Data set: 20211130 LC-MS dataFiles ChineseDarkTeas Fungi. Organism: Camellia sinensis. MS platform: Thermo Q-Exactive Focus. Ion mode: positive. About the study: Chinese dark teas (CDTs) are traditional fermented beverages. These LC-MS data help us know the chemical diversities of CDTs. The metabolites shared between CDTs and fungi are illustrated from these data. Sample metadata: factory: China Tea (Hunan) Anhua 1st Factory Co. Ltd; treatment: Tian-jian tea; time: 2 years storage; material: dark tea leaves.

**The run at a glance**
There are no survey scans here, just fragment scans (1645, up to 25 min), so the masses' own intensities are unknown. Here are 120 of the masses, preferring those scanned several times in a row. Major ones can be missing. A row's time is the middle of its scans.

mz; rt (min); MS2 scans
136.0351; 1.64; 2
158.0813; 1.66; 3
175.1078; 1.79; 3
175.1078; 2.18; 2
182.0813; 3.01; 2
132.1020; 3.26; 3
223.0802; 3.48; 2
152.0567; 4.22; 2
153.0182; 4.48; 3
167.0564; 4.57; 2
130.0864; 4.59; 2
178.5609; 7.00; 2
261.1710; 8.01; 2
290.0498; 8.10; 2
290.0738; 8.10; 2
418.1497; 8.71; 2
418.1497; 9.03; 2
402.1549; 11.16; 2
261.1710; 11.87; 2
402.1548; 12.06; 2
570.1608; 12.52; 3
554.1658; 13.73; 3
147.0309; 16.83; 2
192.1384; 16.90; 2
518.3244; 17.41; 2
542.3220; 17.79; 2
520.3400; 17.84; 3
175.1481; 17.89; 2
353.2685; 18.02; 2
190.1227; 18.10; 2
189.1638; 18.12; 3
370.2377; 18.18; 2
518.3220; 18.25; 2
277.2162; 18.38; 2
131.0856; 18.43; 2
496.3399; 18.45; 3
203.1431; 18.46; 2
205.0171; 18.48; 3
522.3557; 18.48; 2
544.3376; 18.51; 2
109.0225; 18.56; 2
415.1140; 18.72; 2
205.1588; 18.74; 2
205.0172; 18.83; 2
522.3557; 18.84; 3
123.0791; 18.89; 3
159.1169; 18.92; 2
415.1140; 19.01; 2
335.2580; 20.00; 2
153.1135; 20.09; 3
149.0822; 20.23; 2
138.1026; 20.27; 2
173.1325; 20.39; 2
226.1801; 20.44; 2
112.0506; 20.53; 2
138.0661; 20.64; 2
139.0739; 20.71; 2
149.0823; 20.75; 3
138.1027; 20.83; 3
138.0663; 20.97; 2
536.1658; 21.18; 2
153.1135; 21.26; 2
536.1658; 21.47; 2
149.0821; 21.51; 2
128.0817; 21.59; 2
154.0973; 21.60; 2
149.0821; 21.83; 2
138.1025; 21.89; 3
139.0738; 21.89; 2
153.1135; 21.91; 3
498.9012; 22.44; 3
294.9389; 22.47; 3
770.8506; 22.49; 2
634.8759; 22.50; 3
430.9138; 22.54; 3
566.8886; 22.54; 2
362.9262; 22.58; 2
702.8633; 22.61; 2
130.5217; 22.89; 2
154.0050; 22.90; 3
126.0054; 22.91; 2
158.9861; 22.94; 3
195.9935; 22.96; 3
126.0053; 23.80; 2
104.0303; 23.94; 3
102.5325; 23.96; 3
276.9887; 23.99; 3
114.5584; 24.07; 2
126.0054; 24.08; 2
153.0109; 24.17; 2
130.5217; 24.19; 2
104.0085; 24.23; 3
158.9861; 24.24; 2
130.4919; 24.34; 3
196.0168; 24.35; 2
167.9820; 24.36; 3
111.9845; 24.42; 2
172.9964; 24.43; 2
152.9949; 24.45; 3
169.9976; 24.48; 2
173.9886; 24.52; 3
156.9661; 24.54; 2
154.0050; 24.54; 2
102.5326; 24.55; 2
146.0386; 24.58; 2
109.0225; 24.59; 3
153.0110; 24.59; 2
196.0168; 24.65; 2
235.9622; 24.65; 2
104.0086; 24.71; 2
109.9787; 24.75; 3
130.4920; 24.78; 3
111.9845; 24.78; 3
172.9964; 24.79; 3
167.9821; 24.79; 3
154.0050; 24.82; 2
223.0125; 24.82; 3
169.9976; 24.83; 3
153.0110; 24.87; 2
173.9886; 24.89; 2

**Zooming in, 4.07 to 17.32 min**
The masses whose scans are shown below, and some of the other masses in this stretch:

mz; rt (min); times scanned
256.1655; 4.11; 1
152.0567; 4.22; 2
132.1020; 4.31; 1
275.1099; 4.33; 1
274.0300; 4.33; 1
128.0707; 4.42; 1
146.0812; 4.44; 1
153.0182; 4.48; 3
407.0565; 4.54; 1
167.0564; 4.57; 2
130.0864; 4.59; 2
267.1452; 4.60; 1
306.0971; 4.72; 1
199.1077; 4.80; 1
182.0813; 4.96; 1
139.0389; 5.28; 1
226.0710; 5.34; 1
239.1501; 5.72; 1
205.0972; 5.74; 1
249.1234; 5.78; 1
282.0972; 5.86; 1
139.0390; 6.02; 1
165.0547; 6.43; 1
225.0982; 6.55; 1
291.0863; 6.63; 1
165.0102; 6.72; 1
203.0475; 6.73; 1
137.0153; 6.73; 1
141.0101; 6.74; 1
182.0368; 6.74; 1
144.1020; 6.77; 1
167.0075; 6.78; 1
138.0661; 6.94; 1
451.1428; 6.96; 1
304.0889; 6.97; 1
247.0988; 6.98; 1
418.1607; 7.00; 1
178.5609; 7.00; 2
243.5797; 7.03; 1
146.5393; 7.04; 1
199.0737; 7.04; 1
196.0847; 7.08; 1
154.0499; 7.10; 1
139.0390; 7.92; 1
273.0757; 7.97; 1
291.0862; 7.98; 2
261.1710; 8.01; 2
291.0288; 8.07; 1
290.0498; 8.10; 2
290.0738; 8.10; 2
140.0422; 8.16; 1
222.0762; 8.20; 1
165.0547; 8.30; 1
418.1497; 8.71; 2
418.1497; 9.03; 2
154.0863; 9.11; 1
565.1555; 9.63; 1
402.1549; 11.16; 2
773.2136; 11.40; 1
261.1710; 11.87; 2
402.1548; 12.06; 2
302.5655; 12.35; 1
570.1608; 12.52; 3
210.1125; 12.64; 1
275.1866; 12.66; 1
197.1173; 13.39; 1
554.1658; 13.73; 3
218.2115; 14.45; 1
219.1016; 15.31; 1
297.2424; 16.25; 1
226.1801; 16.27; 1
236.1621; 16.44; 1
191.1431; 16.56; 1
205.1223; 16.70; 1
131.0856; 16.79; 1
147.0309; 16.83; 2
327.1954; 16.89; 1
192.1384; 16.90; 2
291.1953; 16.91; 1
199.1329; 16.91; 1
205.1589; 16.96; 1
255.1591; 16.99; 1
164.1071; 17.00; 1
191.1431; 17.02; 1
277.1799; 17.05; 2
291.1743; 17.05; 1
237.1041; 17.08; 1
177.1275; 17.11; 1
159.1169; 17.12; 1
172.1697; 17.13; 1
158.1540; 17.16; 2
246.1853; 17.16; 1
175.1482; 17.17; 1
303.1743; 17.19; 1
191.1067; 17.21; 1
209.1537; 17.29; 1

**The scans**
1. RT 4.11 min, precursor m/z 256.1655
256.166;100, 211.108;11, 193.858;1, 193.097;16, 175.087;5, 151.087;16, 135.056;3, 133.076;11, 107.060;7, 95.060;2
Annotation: Ion formula C12H22N3O3+; adduct and structure open.
Annotated peaks: 256.166 C12H22N3O3+ precursor; 211.108 C10H15N2O3+ (C2H7N lost); 193.097 C10H13N2O2+; 175.087 C10H11N2O+; 151.087 C8H11N2O+; 135.056 C7H7N2O+; 133.076 C8H9N2+; 107.060 C6H7N2+; 95.060 C5H7N2+

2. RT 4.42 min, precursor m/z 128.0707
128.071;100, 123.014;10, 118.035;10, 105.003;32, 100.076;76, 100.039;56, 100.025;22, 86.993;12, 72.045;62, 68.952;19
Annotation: Ion formula C6H10NO2+; adduct and structure open.
Annotated peaks: 128.071 C6H10NO2+ precursor; 100.076 C5H10NO+ (CO lost); 100.039 C4H6NO2+ (C2H4 lost); 72.045 C3H6NO+ (C3H4O lost)

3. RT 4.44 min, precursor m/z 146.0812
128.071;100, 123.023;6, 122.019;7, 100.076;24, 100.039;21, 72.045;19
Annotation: Ion C6H12NO3+, likely [M+H]+ of C6H11NO3; structure open.
Annotated peaks: 128.071 C6H10NO2+ (H2O lost); 100.076 C5H10NO+ (CH2O2 lost); 100.039 C4H6NO2+ (C2H6O lost); 72.045 C3H6NO+ (C3H6O2 lost)

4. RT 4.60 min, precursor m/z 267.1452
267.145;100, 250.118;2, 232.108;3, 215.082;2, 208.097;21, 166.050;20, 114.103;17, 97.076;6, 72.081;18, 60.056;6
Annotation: Ion C12H19N4O3+, likely [M+H]+ of C12H18N4O3; structure open. Class: Benzene and substituted derivatives.
Annotated peaks: 267.145 C12H19N4O3+ precursor; 232.108 C12H14N3O2+ (H2O + NH3 lost); 208.097 C11H14NO3+ (CH5N3 lost); 166.050 C8H8NO3+; 114.103 C5H12N3+; 97.076 C5H9N2+; 72.081 C4H10N+

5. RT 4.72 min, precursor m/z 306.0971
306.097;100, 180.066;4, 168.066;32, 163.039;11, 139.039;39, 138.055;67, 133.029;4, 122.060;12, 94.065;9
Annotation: Ion C15H16NO6+, likely [M+H]+ of C15H15NO6; structure open.
Annotated peaks: 306.097 C15H16NO6+ precursor; 180.066 C9H10NO3+; 168.066 C8H10NO3+; 163.039 C9H7O3+; 139.039 C7H7O3+; 138.055 C7H8NO2+; 133.029 C8H5O2+; 122.060 C7H8NO+; 94.065 C6H8N+
Ranked candidates for C15H15NO6 [M+H]+: Nc1c(O)cc(C2Oc3cc(O)cc(O)c3CC2O)cc1O (0.15); Nc1cc(C2Oc3cc(O)cc(O)c3CC2O)cc(O)c1O (in silico) (0.04); none of these (0.81)

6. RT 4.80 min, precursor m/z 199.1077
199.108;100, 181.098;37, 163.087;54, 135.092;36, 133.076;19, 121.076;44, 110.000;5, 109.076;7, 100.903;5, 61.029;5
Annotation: Ion C9H15N2O3+, likely [M+H]+ of C9H14N2O3; structure open. Class: Diazines.
Annotated peaks: 199.108 C9H15N2O3+ precursor; 181.098 C9H13N2O2+ (H2O lost); 163.087 C9H11N2O+ (2 H2O lost); 135.092 C8H11N2+ (CH2O2 + H2O lost); 133.076 C8H9N2+; 121.076 C7H9N2+ (C2H6O3 lost); 109.076 C6H9N2+ (C3H6O3 lost); 61.029 C2H5O2+
Ranked candidates for C9H14N2O3 [M+H]+: 2-Methyl-3-(2',3',4'-trihydroxybutyl)pyrazine, Cc1nccnc1CC(O)C(O)CO (0.26); 4-(6-methylpyrazin-2-yl)butane-1,2,3-triol, Cc1cncc(CC(O)C(O)CO)n1 (0.22); none of these (0.52)

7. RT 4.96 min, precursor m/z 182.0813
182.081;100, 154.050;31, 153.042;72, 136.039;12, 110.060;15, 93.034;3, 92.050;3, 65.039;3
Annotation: Ion C9H12NO3+, likely [M+H]+ of C9H11NO3; structure open. Class: Benzene and substituted derivatives.
Annotated peaks: 182.081 C9H12NO3+ precursor; 154.050 C7H8NO3+ (C2H4 lost); 153.042 C7H7NO3+•; 136.039 C7H6NO2+ (C2H6O lost); 110.060 C6H8NO+ (C3H4O2 lost); 93.034 C6H5O+ (C3H7NO2 lost); 92.050 C6H6N+ (C3H6O3 lost); 65.039 C5H5+

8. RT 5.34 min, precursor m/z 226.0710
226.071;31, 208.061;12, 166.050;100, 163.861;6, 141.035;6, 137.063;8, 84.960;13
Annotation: Ion C10H12NO5+, likely [M+H]+ of C10H11NO5; structure open.
Annotated peaks: 226.071 C10H12NO5+ precursor; 208.061 C10H10NO4+ (H2O lost); 166.050 C8H8NO3+ (C2H4O2 lost)
Ranked candidates for C10H11NO5 [M+H]+: O=C(O)CCNc1cc(C(=O)O)ccc1O (in silico) (0.20); none of these (0.80)

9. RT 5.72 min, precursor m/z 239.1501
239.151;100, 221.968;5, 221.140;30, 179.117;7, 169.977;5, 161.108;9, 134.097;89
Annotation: Ion formula C11H19N4O2+; adduct and structure open.
Annotated peaks: 239.151 C11H19N4O2+ precursor; 179.117 C10H15N2O+ (CH4N2O lost); 161.108 C10H13N2+ (CH6N2O2 lost); 134.097 C9H12N+

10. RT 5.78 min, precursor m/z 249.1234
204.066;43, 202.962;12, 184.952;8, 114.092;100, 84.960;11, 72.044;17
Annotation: Tentative composition C13H17N2O3+.
Annotated peaks: 204.066 C11H10NO3+ (C2H7N lost); 114.092 C6H12NO+; 72.044 C3H6NO+

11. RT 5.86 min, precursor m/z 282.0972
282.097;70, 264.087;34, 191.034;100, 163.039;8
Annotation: Ion formula C13H16NO6+; adduct and structure open.
Annotated peaks: 282.097 C13H16NO6+ precursor; 264.087 C13H14NO5+ (H2O lost); 191.034 C10H7O4+ (C3H9NO2 lost); 163.039 C9H7O3+

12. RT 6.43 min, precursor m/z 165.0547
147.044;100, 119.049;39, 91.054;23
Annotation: Ion formula C9H9O3+; adduct and structure open. Class: Cinnamic acids and derivatives.
Annotated peaks: 147.044 C9H7O2+ (H2O lost); 119.049 C8H7O+ (CH2O2 lost); 91.054 C7H7+ (C2H2O3 lost)

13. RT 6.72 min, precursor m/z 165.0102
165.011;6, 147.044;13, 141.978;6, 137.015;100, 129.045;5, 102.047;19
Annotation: Ion formula C9H6ClO+; adduct and structure open.
Annotated peaks: 165.011 C9H6ClO+ precursor; 137.015 C8H6Cl+ (CO lost); 102.047 C8H6+•

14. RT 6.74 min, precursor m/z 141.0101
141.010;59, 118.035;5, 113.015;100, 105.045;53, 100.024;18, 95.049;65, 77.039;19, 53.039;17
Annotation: Ion C7H6ClO+, likely [M+H]+ of C7H5ClO; structure open. Class: Benzene and substituted derivatives.
Annotated peaks: 141.010 C7H6ClO+ precursor; 113.015 C6H6Cl+ (CO lost); 77.039 C6H5+ (CHClO lost); 53.039 C4H5+ (C3HClO lost)
Ranked candidates for C7H5ClO [M+H]+: 4-Chlorobenzaldehyde, O=Cc1ccc(Cl)cc1 (0.24); 2-Chlorobenzaldehyde, O=Cc1ccccc1Cl (0.13); 3-chlorobenzaldehyde, O=Cc1cccc(Cl)c1 (0.10); none of these (0.53)

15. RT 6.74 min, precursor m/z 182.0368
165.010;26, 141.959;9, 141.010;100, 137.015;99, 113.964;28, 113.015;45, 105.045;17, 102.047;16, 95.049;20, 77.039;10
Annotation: Tentative composition C9H9ClNO+.
Annotated peaks: 165.010 C9H6ClO+ (NH3 lost); 141.010 C7H6ClO+ (C2H3N lost); 137.015 C8H6Cl+ (CH3NO lost); 113.015 C6H6Cl+ (C3H3NO lost); 102.047 C8H6+•; 95.049 C6H7O+ (C3H2ClN lost); 77.039 C6H5+

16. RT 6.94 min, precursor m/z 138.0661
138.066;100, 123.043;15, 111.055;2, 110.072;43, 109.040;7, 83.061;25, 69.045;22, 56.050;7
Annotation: Ion formula C6H8N3O+; adduct and structure open.
Annotated peaks: 138.066 C6H8N3O+ precursor; 123.043 C5H5N3O+•; 111.055 C5H7N2O+ (HCN lost); 110.072 C5H8N3+ (CO lost); 109.040 C5H5N2O+ (CH3N lost); 83.061 C4H7N2+ (C2HNO lost); 69.045 C3H5N2+ (C3H3NO lost); 56.050 C3H6N+ (C3H2N2O lost)

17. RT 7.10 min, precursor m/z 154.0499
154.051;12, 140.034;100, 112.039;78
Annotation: Ion C7H8NO3+, likely [M+H]+ of C7H7NO3; structure open. Class: Pyridines and derivatives.
Annotated peaks: 154.051 C7H8NO3+ precursor; 140.034 C6H6NO3+ (CH2 lost); 112.039 C5H6NO2+ (C2H2O lost)

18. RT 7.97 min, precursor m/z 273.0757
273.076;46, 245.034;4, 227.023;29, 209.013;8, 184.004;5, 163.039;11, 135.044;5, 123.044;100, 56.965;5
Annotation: Ion formula C15H13O5+; adduct and structure open.
Annotated peaks: 273.076 C15H13O5+ precursor; 163.039 C9H7O3+; 135.044 C8H7O2+; 123.044 C7H7O2+

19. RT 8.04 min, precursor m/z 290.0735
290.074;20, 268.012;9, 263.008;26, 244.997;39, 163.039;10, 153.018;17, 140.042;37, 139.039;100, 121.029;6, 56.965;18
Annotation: Tentative composition C15H13O6+. The selected precursor is its M+1 isotope peak.

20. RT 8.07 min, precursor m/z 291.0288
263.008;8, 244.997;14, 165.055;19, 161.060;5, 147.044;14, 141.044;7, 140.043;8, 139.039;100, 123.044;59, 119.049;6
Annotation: Low-mass fragments fit 139.039 C7H7O3+, 123.044 C7H7O2+. No confident formula. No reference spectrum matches.

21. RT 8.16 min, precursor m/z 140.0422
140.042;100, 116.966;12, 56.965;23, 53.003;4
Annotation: Tentative composition C7H7O3+. The selected precursor is its M+1 isotope peak.

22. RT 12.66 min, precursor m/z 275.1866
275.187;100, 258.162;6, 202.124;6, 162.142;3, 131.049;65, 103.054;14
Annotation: Ion C15H23N4O+, likely [M+H]+ of C15H22N4O; structure open.
Annotated peaks: 275.187 C15H23N4O+ precursor; 202.124 C13H16NO+ (C2H7N3 lost); 131.049 C9H7O+; 103.054 C8H7+

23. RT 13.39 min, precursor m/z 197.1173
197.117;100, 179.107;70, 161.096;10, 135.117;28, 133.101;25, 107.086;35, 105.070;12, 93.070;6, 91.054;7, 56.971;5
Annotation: [M+H]+, C11H16O3, CC1(C)CC(O)CC2(C)OC(=O)C=C12, Loliolide [level 2]. Belongs to Organoheterocyclic compounds / Benzofurans.
Annotated peaks: 197.117 C11H17O3+ precursor; 179.107 C11H15O2+ (H2O lost); 161.096 C11H13O+ (2 H2O lost); 135.117 C10H15+ (CH2O3 lost); 133.101 C10H13+ (CH2O2 + H2O lost); 107.086 C8H11+ (C3H6O3 lost); 105.070 C8H9+ (C3H8O3 lost); 93.070 C7H9+; 91.054 C7H7+

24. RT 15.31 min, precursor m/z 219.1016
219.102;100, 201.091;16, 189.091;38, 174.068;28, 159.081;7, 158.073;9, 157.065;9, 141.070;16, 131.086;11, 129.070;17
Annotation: Ion formula C13H15O3+; adduct and structure open.
Annotated peaks: 219.102 C13H15O3+ precursor; 201.091 C13H13O2+ (H2O lost); 189.091 C12H13O2+ (CH2O lost); 174.068 C11H10O2+•; 159.081 C11H11O+ (C2H4O2 lost); 158.073 C11H10O+•; 157.065 C11H9O+ (C2H6O2 lost); 141.070 C11H9+ (C2H6O3 lost); 131.086 C10H11+ (C3H4O3 lost); 129.070 C10H9+ (C3H6O3 lost)

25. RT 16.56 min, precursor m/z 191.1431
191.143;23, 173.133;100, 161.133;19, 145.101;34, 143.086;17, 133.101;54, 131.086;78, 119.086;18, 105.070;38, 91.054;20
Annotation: Ion formula C13H19O+; adduct and structure open.
Annotated peaks: 191.143 C13H19O+ precursor; 173.133 C13H17+ (H2O lost); 161.133 C12H17+ (CH2O lost); 145.101 C11H13+ (C2H6O lost); 143.086 C11H11+; 133.101 C10H13+ (C3H6O lost); 131.086 C10H11+ (C3H8O lost); 119.086 C9H11+ (C4H8O lost); 105.070 C8H9+ (C5H10O lost); 91.054 C7H7+

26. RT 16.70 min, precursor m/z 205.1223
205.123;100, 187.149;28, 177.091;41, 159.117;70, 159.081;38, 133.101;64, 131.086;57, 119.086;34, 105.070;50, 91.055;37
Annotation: Ion formula C13H17O2+; adduct and structure open.
Annotated peaks: 205.123 C13H17O2+ precursor; 177.091 C11H13O2+ (C2H4 lost); 159.117 C12H15+ (CH2O2 lost); 159.081 C11H11O+ (C2H6O lost); 133.101 C10H13+ (C3H4O2 lost); 131.086 C10H11+ (C3H6O2 lost); 119.086 C9H11+ (C4H6O2 lost); 105.070 C8H9+; 91.055 C7H7+

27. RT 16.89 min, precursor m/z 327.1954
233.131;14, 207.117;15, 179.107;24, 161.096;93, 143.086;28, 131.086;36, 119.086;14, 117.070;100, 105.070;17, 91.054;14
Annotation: Ion formula C21H27O3+; adduct and structure open. Class: Benzene and substituted derivatives.
Annotated peaks: 207.117 C16H15+; 179.107 C11H15O2+; 161.096 C11H13O+; 143.086 C11H11+; 131.086 C10H11+; 119.086 C9H11+; 117.070 C9H9+; 105.070 C8H9+; 91.054 C7H7+

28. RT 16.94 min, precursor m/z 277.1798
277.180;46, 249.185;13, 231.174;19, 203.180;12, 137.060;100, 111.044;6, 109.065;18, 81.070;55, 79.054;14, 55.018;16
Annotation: Ion formula C17H25O3+; adduct and structure open.
Annotated peaks: 277.180 C17H25O3+ precursor; 249.185 C16H25O2+ (CO lost); 231.174 C16H23O+ (CH2O2 lost); 203.180 C15H23+ (C2H2O3 lost); 137.060 C8H9O2+; 111.044 C6H7O2+; 109.065 C7H9O+; 81.070 C6H9+; 79.054 C6H7+; 55.018 C3H3O+

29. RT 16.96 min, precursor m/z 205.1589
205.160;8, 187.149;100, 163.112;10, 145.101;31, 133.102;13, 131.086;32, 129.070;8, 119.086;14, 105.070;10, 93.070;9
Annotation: Ion formula C14H21O+; adduct and structure open.
Annotated peaks: 205.160 C14H21O+ precursor; 187.149 C14H19+ (H2O lost); 163.112 C11H15O+ (C3H6 lost); 145.101 C11H13+ (C3H8O lost); 133.102 C10H13+ (C4H8O lost); 131.086 C10H11+ (C4H10O lost); 119.086 C9H11+ (C5H10O lost); 105.070 C8H9+; 93.070 C7H9+
Ranked candidates for C14H22O2 [M+H-H2O]+: 1-[3-(2-hydroxy-2-methylpropyl)phenyl]-2-methylpropan-2-ol, CC(C)(O)Cc1cccc(CC(C)(C)O)c1 (0.06); 1-[4-(2-hydroxy-2-methylpropyl)phenyl]-2-methylpropan-2-ol, CC(C)(O)Cc1ccc(CC(C)(C)O)cc1 (0.04); 1-[4-(1-hydroxy-2-methylpropyl)phenyl]-2-methylpropan-1-ol, CC(C)C(O)c1ccc(C(O)C(C)C)cc1 (0.03); none of these (0.87)

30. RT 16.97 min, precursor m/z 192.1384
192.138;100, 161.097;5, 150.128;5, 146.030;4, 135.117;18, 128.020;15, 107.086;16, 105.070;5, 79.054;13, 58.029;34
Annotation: Ion C12H18NO+, likely [M+H]+ of C12H17NO; structure open. Class: Benzene and substituted derivatives.
Annotated peaks: 192.138 C12H18NO+ precursor; 161.097 C11H13O+ (CH5N lost); 150.128 C10H16N+ (C2H2O lost); 135.117 C10H15+ (C2H3NO lost); 107.086 C8H11+ (C4H7NO lost); 105.070 C8H9+ (C4H9NO lost); 79.054 C6H7+; 58.029 C2H4NO+
Ranked candidates for C12H17NO [M+H]+: 3,4-diethyl-N-methylbenzamide, CCc1ccc(C(=O)NC)cc1CC (0.08); 3,5-diethyl-N-methylbenzamide, CCc1cc(CC)cc(C(=O)NC)c1 (0.06); none of these (0.86)

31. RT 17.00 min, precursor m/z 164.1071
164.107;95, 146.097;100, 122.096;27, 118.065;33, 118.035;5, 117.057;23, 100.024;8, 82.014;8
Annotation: Ion C10H14NO+, likely [M+H]+ of C10H13NO; structure open.
Annotated peaks: 164.107 C10H14NO+ precursor; 146.097 C10H12N+ (H2O lost); 122.096 C8H12N+ (C2H2O lost); 118.065 C8H8N+ (C2H6O lost); 117.057 C8H7N+•

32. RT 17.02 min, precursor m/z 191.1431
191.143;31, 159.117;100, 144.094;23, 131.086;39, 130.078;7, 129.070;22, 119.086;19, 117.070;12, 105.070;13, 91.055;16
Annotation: Ion formula C13H19O+; adduct and structure open. Class: Benzene and substituted derivatives.
Annotated peaks: 191.143 C13H19O+ precursor; 159.117 C12H15+ (CH4O lost); 144.094 C11H12+•; 131.086 C10H11+ (C3H8O lost); 129.070 C10H9+; 119.086 C9H11+ (C4H8O lost); 117.070 C9H9+ (C4H10O lost); 105.070 C8H9+ (C5H10O lost); 91.055 C7H7+

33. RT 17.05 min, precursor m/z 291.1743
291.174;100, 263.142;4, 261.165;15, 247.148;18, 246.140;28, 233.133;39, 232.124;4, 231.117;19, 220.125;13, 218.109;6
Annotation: Tentative composition C21H23O+.
Annotated peaks: 291.174 C21H23O+ precursor; 263.142 C19H19O+ (C2H4 lost); 261.165 C20H21+ (CH2O lost); 247.148 C19H19+ (C2H4O lost); 246.140 C19H18+•; 233.133 C18H17+ (C3H6O lost); 231.117 C18H15+ (C3H8O lost); 220.125 C17H16+•; 218.109 C17H14+•

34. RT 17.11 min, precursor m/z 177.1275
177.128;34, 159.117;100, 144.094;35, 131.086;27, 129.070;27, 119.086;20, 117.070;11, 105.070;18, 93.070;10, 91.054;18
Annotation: Ion C12H17O+, likely [M+H]+ of C12H16O; structure open.
Annotated peaks: 177.128 C12H17O+ precursor; 159.117 C12H15+ (H2O lost); 144.094 C11H12+•; 131.086 C10H11+ (C2H6O lost); 129.070 C10H9+; 119.086 C9H11+ (C3H6O lost); 117.070 C9H9+ (C3H8O lost); 105.070 C8H9+ (C4H8O lost); 93.070 C7H9+ (C5H8O lost); 91.054 C7H7+ (C5H10O lost)

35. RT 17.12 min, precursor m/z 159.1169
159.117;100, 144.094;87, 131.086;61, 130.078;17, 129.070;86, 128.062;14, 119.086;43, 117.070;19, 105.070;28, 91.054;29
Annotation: Comes out with scan 34, and the two masses fit one molecule, C12H16O, as [M+H]+ there and [M+H-H2O]+ here. So this ion is probably C12H15+.
Annotated peaks: 159.117 C12H15+ precursor; 144.094 C11H12+•; 131.086 C10H11+ (C2H4 lost); 130.078 C10H10+•; 129.070 C10H9+ (C2H6 lost); 119.086 C9H11+ (C3H4 lost); 117.070 C9H9+ (C3H6 lost); 105.070 C8H9+ (C4H6 lost); 91.054 C7H7+ (C5H8 lost)

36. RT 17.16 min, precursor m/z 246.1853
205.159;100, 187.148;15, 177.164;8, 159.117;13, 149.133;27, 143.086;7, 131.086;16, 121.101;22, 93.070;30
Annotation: Ion formula C16H24NO+; adduct and structure open.
Annotated peaks: 205.159 C14H21O+ (C2H3N lost); 187.148 C14H19+ (C2H5NO lost); 177.164 C13H21+ (C3H3NO lost); 159.117 C12H15+ (C4H9NO lost); 149.133 C11H17+ (C5H7NO lost); 143.086 C11H11+; 131.086 C10H11+; 121.101 C9H13+; 93.070 C7H9+

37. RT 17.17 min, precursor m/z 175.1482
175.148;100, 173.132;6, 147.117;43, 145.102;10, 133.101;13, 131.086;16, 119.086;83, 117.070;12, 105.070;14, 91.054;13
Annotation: Ion formula C13H19+; adduct and structure open.
Annotated peaks: 175.148 C13H19+ precursor; 147.117 C11H15+ (C2H4 lost); 145.102 C11H13+ (C2H6 lost); 133.101 C10H13+ (C3H6 lost); 131.086 C10H11+ (C3H8 lost); 119.086 C9H11+ (C4H8 lost); 117.070 C9H9+ (C4H10 lost); 105.070 C8H9+ (C5H10 lost); 91.054 C7H7+ (C6H12 lost)

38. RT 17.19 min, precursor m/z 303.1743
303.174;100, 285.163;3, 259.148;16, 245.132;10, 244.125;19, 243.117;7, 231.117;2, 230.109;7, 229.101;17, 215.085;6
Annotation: Ion formula C22H23O+; adduct and structure open.
Annotated peaks: 303.174 C22H23O+ precursor; 285.163 C22H21+ (H2O lost); 259.148 C20H19+ (C2H4O lost); 244.125 C19H16+•; 243.117 C19H15+ (C3H8O lost); 231.117 C18H15+ (C4H8O lost); 230.109 C18H14+•; 229.101 C18H13+ (C4H10O lost); 215.085 C17H11+ (C5H12O lost)

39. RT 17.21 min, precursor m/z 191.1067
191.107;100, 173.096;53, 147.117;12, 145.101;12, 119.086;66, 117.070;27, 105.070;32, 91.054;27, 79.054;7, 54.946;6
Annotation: Ion formula C12H15O2+; adduct and structure open.
Annotated peaks: 191.107 C12H15O2+ precursor; 173.096 C12H13O+ (H2O lost); 147.117 C11H15+ (CO2 lost); 145.101 C11H13+ (CH2O2 lost); 119.086 C9H11+ (C3H4O2 lost); 117.070 C9H9+ (C3H6O2 lost); 105.070 C8H9+ (C4H6O2 lost); 91.054 C7H7+; 79.054 C6H7+

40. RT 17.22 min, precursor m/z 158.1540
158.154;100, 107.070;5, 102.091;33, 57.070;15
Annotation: Ion C9H20NO+, likely [M+H]+ of C9H19NO; structure open.
Annotated peaks: 158.154 C9H20NO+ precursor; 102.091 C5H12NO+ (C4H8 lost); 57.070 C4H9+

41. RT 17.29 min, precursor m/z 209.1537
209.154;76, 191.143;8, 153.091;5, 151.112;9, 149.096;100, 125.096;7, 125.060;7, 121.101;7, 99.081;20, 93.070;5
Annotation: Ion formula C13H21O2+; adduct and structure open.
Annotated peaks: 209.154 C13H21O2+ precursor; 191.143 C13H19O+ (H2O lost); 153.091 C9H13O2+ (C4H8 lost); 151.112 C10H15O+ (C3H6O lost); 149.096 C10H13O+ (C3H8O lost); 125.096 C8H13O+ (C5H8O lost); 125.060 C7H9O2+ (C6H12 lost); 121.101 C9H13+ (C4H8O2 lost); 99.081 C6H11O+; 93.070 C7H9+

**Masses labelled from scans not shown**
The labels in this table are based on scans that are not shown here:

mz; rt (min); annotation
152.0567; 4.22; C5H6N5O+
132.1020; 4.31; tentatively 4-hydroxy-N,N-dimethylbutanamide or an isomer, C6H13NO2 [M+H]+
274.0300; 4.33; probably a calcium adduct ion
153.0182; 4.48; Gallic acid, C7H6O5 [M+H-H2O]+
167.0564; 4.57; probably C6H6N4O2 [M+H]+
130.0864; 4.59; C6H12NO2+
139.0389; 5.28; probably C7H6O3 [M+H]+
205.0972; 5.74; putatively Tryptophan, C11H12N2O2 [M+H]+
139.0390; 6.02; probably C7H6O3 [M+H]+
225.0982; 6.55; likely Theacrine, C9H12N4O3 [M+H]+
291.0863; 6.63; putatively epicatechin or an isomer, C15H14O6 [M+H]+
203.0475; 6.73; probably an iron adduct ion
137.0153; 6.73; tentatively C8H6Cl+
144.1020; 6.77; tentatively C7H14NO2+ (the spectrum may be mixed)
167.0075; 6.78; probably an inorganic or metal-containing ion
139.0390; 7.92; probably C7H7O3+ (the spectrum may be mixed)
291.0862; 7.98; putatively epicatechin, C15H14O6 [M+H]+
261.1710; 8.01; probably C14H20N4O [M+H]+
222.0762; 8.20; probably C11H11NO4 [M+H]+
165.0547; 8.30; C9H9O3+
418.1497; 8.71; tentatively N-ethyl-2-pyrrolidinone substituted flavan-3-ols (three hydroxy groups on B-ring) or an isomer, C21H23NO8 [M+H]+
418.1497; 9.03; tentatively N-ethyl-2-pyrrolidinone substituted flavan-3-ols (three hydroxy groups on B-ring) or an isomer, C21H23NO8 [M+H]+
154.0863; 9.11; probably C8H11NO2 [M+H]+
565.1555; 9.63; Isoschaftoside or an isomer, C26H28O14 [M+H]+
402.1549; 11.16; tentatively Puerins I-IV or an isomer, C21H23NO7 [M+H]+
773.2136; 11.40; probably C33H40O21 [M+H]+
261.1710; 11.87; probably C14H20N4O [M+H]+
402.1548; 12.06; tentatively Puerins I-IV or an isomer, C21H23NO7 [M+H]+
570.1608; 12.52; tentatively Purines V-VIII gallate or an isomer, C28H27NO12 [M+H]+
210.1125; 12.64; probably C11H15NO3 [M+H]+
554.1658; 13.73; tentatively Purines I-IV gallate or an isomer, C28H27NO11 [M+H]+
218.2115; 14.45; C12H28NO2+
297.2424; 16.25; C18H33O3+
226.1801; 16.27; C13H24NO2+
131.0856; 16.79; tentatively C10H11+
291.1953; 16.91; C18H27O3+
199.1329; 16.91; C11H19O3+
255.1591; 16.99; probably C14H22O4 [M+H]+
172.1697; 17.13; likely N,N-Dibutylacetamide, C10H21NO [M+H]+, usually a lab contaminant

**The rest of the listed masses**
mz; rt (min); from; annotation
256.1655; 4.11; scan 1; C12H22N3O3+
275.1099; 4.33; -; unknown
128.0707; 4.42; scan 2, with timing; probably [M+H-H2O]+ of the molecule that gives 146.0812 (C6H11NO3)
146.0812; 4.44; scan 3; probably C6H11NO3 [M+H]+
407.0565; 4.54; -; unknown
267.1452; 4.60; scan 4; probably C12H18N4O3 [M+H]+
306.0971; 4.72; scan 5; probably C15H15NO6 [M+H]+
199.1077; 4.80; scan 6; probably C9H14N2O3 [M+H]+
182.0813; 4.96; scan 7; probably C9H11NO3 [M+H]+
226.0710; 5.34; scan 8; probably C10H11NO5 [M+H]+
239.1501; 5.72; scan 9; C11H19N4O2+
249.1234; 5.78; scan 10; tentatively C13H17N2O3+
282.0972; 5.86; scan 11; C13H16NO6+
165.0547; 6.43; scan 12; C9H9O3+
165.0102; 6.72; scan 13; C9H6ClO+
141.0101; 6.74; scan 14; probably C7H5ClO [M+H]+
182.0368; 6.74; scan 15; tentatively C9H9ClNO+
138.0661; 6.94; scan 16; C6H8N3O+
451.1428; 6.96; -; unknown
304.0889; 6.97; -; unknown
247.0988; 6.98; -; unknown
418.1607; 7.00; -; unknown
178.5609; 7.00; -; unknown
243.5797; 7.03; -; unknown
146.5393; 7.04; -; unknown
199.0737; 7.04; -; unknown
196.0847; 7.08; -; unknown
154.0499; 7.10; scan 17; probably C7H7NO3 [M+H]+
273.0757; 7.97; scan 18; C15H13O5+
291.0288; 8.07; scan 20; unknown
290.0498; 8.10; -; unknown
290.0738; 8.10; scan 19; perhaps an isotope peak of C15H13O6+
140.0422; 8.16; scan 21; perhaps an isotope peak of C7H7O3+
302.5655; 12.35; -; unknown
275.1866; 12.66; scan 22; probably C15H22N4O [M+H]+
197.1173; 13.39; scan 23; putatively Loliolide, C11H16O3 [M+H]+
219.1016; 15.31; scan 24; C13H15O3+
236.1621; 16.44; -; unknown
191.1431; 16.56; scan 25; C13H19O+
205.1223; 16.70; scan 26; C13H17O2+
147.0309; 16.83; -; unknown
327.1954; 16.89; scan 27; C21H27O3+
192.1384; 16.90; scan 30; probably C12H17NO [M+H]+
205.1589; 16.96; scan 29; C14H21O+
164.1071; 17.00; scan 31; probably C10H13NO [M+H]+
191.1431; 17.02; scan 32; C13H19O+
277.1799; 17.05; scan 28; C17H25O3+
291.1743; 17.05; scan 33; tentatively C21H23O+
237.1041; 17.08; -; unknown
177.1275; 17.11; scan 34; probably C12H16O [M+H]+
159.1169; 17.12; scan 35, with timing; probably [M+H-H2O]+ of the molecule that gives 177.1275 (C12H16O)
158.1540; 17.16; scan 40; probably C9H19NO [M+H]+
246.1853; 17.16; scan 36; C16H24NO+
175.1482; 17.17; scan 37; C13H19+
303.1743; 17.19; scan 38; C22H23O+
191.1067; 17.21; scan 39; C12H15O2+
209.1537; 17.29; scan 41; C13H21O2+

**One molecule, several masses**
- At 4.44 min, 2 masses probably come from one molecule, C6H11NO3: 146.0812 [M+H]+ and 128.0707 [M+H-H2O]+.
- At 17.11 min, 2 masses probably come from one molecule, C12H16O: 177.1275 [M+H]+ and 159.1169 [M+H-H2O]+.